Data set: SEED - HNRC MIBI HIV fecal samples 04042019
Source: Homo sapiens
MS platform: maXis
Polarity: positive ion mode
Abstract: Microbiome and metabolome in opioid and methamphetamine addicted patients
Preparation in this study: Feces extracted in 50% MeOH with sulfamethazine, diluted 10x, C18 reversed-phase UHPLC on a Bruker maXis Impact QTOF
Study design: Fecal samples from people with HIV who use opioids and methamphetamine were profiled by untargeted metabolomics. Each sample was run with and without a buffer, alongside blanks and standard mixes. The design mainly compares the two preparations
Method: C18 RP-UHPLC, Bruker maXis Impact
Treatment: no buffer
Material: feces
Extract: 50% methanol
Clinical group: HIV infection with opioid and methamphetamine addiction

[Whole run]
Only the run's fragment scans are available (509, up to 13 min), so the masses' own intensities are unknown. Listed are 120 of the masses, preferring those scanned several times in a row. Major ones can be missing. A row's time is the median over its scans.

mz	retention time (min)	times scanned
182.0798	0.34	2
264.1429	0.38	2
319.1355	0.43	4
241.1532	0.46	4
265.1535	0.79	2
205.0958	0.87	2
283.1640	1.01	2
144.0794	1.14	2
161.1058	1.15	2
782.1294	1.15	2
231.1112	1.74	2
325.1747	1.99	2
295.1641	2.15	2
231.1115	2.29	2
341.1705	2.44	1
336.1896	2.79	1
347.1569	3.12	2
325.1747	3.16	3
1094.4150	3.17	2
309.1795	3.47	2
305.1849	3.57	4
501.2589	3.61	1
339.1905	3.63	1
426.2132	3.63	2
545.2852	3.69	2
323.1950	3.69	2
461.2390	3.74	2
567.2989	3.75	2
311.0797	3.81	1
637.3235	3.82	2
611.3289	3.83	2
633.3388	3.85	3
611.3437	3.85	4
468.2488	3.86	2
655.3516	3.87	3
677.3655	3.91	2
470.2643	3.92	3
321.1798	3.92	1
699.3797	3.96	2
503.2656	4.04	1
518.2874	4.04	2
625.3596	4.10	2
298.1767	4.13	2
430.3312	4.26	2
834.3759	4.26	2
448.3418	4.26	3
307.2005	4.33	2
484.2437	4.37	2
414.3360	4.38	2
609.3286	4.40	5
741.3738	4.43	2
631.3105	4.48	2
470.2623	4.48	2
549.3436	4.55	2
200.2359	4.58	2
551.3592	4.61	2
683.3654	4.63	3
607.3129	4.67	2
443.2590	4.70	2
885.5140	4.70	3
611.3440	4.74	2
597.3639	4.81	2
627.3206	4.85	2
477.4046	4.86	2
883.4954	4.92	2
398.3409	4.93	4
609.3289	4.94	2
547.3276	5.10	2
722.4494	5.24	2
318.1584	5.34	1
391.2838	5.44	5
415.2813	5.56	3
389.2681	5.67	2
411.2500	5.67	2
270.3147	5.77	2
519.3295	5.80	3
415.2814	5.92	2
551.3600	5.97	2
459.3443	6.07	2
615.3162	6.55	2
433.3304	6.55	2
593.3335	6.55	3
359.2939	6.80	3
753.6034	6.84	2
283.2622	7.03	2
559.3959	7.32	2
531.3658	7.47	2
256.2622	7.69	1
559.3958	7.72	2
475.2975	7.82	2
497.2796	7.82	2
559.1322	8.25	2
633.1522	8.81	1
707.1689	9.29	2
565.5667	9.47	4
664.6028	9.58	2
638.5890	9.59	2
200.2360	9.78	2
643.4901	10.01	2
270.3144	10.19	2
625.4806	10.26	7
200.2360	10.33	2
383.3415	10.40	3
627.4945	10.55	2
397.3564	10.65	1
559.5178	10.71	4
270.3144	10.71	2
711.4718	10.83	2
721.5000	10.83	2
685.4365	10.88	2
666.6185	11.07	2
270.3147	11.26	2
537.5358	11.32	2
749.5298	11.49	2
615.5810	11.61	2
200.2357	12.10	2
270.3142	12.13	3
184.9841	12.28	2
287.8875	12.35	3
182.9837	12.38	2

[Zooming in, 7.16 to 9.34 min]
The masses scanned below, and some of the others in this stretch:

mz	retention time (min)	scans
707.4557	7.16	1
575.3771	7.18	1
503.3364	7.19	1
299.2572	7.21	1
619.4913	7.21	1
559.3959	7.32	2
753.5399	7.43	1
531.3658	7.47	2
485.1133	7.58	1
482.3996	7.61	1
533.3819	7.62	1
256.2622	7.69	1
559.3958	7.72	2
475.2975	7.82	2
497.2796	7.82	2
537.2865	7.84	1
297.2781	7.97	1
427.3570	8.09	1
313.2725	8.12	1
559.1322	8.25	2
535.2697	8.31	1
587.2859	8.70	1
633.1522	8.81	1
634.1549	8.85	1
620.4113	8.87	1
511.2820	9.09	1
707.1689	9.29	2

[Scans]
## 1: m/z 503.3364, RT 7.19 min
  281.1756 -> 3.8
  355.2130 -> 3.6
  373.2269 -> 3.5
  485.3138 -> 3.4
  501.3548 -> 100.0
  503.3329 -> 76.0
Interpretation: Ion formula probably C28H48NaO6+. A better scan would help confirm this.

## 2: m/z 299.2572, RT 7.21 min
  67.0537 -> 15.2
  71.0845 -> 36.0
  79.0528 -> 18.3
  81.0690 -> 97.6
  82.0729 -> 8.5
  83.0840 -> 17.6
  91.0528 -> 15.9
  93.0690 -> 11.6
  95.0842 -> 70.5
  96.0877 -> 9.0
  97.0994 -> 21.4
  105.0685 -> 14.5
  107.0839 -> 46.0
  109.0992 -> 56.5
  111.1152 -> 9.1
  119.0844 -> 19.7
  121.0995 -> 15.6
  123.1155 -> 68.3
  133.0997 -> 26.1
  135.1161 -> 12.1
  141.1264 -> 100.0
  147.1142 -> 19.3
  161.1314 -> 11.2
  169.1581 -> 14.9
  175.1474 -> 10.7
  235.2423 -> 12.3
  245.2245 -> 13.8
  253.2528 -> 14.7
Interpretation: Tentatively 10-Oxooctadecanoic acid, CCCCCCCCC(=O)CCCCCCCCC(=O)O (C18H34O3, [M+H]+). (p = 0.65). Likely class: Fatty Acyls.
Annotated peaks:
  67.0537 C5H7+
  71.0845 C5H11+
  79.0528 C6H7+
  81.0690 C6H9+
  83.0840 C6H11+
  91.0528 C7H7+
  93.0690 C7H9+
  95.0842 C7H11+
  97.0994 C7H13+
  105.0685 C8H9+
  107.0839 C8H11+
  109.0992 C8H13+
  111.1152 C8H15+
  119.0844 C9H11+
  121.0995 C9H13+
  123.1155 C9H15+
  133.0997 C10H13+
  135.1161 C10H15+
  141.1264 C9H17O+
  147.1142 C11H15+
  161.1314 C12H17+
  169.1581 C11H21O+
  245.2245 C18H29+
Possible structures for C18H34O3 [M+H]+ (probability):
  10-Oxooctadecanoic acid, CCCCCCCCC(=O)CCCCCCCCC(=O)O (0.65)
  none of these (0.35)

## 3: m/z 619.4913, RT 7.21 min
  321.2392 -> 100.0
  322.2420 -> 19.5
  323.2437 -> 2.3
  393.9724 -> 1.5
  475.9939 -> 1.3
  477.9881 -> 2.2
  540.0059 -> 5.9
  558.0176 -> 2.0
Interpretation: Comes out with scan 2, and together they fit one molecule, C18H34O3, as [M+H]+ there and [2M+Na]+ here. So this ion is probably C36H68NaO6+.

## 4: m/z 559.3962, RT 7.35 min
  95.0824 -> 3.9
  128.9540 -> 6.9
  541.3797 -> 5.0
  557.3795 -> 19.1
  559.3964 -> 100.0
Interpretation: Ion formula probably C32H56NaO6+. A better scan would help confirm this.

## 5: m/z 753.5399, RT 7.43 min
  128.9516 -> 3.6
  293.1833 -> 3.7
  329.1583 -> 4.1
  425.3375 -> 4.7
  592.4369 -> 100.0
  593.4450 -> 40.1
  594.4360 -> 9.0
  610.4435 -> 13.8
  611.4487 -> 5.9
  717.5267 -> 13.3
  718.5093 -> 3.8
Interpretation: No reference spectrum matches. Ranked ion formulas (unconfirmed): C43H78O8P+, score 0.38.

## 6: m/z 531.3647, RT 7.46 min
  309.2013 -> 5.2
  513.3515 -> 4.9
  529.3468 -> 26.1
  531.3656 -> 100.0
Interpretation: Ion formula probably C30H52NaO6+. A better scan would help confirm this.

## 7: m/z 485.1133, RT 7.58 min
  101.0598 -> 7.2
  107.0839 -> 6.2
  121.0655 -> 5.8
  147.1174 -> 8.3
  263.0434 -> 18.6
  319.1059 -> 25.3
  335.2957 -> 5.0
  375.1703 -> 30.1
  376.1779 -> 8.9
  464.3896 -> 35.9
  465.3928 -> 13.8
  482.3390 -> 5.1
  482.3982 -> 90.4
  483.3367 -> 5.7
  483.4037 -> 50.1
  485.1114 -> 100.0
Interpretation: Ion formula probably C23H21F3N2NaO3S+. Another ion of the same compound would help confirm this. Some main peaks are unassigned, so the spectrum may be mixed.

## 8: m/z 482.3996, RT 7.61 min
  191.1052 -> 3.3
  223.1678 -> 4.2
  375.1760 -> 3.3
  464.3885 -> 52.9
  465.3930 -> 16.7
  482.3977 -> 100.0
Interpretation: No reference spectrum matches. Ranked ion formulas (unconfirmed): C32H52NO2+, score 0.87. The first would be C32H51NO2 as [M+H]+. Under C32H52NO2+: assigned ions: 464.3885 C32H50NO+, 223.1678 C14H23O2+, 191.1052 C12H15O2+. Mass differences fit H2O to 464.3885.

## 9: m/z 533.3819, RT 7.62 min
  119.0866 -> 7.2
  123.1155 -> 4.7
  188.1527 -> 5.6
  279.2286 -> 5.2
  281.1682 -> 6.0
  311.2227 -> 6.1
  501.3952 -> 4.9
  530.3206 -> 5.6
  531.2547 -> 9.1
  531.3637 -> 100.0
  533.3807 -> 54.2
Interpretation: Ion formula probably C30H54NaO6+. A better scan would help confirm this.

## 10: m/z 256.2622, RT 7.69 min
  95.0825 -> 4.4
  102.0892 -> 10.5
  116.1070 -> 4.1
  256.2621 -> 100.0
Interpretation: C16H34NO+; most likely C16H33NO as [M+H]+. No structure assigned. (p = 0.75).
Annotated peaks:
  102.0892 C5H12NO+
  116.1070 C6H14NO+
  256.2621 C16H34NO+ (precursor)
Possible structures for C16H33NO [M+H]+ (probability):
  N-undecylpentanamide, CCCCCCCCCCCNC(=O)CCCC (0.23)
  N-(9-methyldecyl)pentanamide, CCCCC(=O)NCCCCCCCCC(C)C (0.14)
  N-methylpentadecanamide, CCCCCCCCCCCCCCC(=O)NC (0.07)
  Palmitamide, CCCCCCCCCCCCCCCC(N)=O (0.06)
  none of these (0.50)

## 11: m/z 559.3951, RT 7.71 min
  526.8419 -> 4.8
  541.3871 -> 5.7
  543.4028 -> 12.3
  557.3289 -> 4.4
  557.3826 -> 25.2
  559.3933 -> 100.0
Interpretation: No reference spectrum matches. Ranked ion formulas (unconfirmed): C34H55O6+, score 0.75.

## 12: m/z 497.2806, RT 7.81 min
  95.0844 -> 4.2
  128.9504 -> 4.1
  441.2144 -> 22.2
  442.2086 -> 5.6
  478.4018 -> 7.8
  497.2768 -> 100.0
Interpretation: Tentatively bis(2,4-ditert-butylphenyl) hydrogen phosphate, CC(C)(C)c1ccc(OP(=O)(O)Oc2ccc(C(C)(C)C)cc2C(C)(C)C)c(C(C)(C)C)c1 (C28H43O4P, [M+Na]+). (p = 0.52). Likely class: Organic phosphoric acids and derivatives. Another ion of the same compound would help confirm this.
Annotated peaks:
  95.0844 C7H11+
  441.2144 C24H35NaO4P+
  497.2768 C28H43NaO4P+ (precursor)

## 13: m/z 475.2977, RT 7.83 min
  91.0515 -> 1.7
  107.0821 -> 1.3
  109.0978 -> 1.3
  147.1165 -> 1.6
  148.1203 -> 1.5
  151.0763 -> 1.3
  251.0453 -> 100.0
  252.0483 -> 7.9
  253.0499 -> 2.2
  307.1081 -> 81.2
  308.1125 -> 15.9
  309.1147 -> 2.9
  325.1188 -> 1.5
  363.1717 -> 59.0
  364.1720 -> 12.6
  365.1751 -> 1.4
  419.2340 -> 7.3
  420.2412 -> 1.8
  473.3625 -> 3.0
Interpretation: Comes out with scan 12, and together they fit one molecule, C28H43O4P, as [M+Na]+ there and [M+H]+ here. That would make the ion C28H44O4P+.
Annotated peaks:
  307.1081 C16H20O4P+
  363.1717 C20H28O4P+
  419.2340 C24H36O4P+

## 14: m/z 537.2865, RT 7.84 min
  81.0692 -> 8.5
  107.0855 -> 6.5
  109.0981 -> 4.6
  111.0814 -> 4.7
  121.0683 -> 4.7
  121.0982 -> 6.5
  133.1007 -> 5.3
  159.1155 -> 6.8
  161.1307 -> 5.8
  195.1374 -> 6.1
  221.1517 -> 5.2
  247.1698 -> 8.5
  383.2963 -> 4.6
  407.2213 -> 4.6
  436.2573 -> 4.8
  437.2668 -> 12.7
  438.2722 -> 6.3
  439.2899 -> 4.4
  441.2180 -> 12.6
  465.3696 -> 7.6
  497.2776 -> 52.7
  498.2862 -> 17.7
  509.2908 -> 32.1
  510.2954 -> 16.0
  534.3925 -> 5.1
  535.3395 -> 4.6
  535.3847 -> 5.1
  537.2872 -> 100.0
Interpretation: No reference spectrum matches. Formula: undetermined. Mass differences fit CO to 509.2908. Fragments with one fitting formula: 159.1155 C12H15+, 133.1007 C10H13+, 107.0855 C8H11+, 81.0692 C6H9+.

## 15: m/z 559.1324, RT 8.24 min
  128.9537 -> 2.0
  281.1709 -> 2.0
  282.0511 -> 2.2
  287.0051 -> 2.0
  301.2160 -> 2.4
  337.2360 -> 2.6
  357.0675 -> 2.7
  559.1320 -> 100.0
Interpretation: Likely siloxane background ion. A better scan would help confirm this. (p = 0.93)

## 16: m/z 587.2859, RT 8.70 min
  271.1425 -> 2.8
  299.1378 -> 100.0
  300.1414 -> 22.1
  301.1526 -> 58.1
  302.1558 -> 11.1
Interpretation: Ion formula probably C33H39N4O6+. (p = 0.73). Likely class: Tetrapyrroles and derivatives.
Annotated peaks:
  301.1526 C17H21N2O3+

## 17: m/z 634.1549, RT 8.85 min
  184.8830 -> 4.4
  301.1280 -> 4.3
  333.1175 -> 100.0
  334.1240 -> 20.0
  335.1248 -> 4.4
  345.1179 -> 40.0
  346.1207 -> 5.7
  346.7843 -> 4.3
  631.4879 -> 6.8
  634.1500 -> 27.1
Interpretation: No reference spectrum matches. Ranked ion formulas (unconfirmed): C32H28NO13+, score 0.09.

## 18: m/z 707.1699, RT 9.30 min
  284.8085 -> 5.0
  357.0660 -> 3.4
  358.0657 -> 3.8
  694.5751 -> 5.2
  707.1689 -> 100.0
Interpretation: Likely siloxane background ion. A better scan would help confirm this. (p = 0.93)

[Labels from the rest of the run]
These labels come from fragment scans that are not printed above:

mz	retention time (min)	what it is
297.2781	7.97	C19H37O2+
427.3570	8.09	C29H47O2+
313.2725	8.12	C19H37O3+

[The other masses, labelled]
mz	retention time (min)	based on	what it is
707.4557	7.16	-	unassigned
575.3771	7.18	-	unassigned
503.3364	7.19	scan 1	tentatively C28H48NaO6+
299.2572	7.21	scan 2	tentatively 10-Oxooctadecanoic acid, C18H34O3 [M+H]+
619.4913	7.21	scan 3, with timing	probably [2M+Na]+ of the molecule that gives 299.2572 (tentatively 10-Oxooctadecanoic acid)
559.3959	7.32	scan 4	tentatively C32H56NaO6+
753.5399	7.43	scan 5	unassigned
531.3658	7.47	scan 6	tentatively C30H52NaO6+
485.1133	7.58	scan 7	tentatively C23H21F3N2NaO3S+ (the spectrum may be mixed)
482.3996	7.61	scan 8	unassigned
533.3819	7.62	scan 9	tentatively C30H54NaO6+
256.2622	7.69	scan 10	probably C16H33NO [M+H]+
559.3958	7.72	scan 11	unassigned
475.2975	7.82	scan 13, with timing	probably [M+H]+ of the molecule that gives 497.2796 (C28H43O4P), usually a lab contaminant
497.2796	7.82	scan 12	tentatively bis(2,4-ditert-butylphenyl) hydrogen phosphate, C28H43O4P [M+Na]+, usually a lab contaminant
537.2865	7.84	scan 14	unassigned
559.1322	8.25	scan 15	probably a siloxane background ion
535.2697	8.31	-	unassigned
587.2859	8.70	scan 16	tentatively C33H39N4O6+
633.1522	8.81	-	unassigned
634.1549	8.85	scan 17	unassigned
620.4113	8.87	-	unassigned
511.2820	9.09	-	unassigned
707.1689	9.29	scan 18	probably a siloxane background ion

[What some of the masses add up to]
- At 7.21 min, 2 masses probably come from one molecule, tentatively 10-Oxooctadecanoic acid (C18H34O3): 299.2572 [M+H]+ and 619.4913 [2M+Na]+.
- At 7.82 min, 2 masses probably come from one molecule, tentatively bis(2,4-ditert-butylphenyl) hydrogen phosphate (C28H43O4P), usually a lab contaminant: 497.2796 [M+Na]+ and 475.2975 [M+H]+.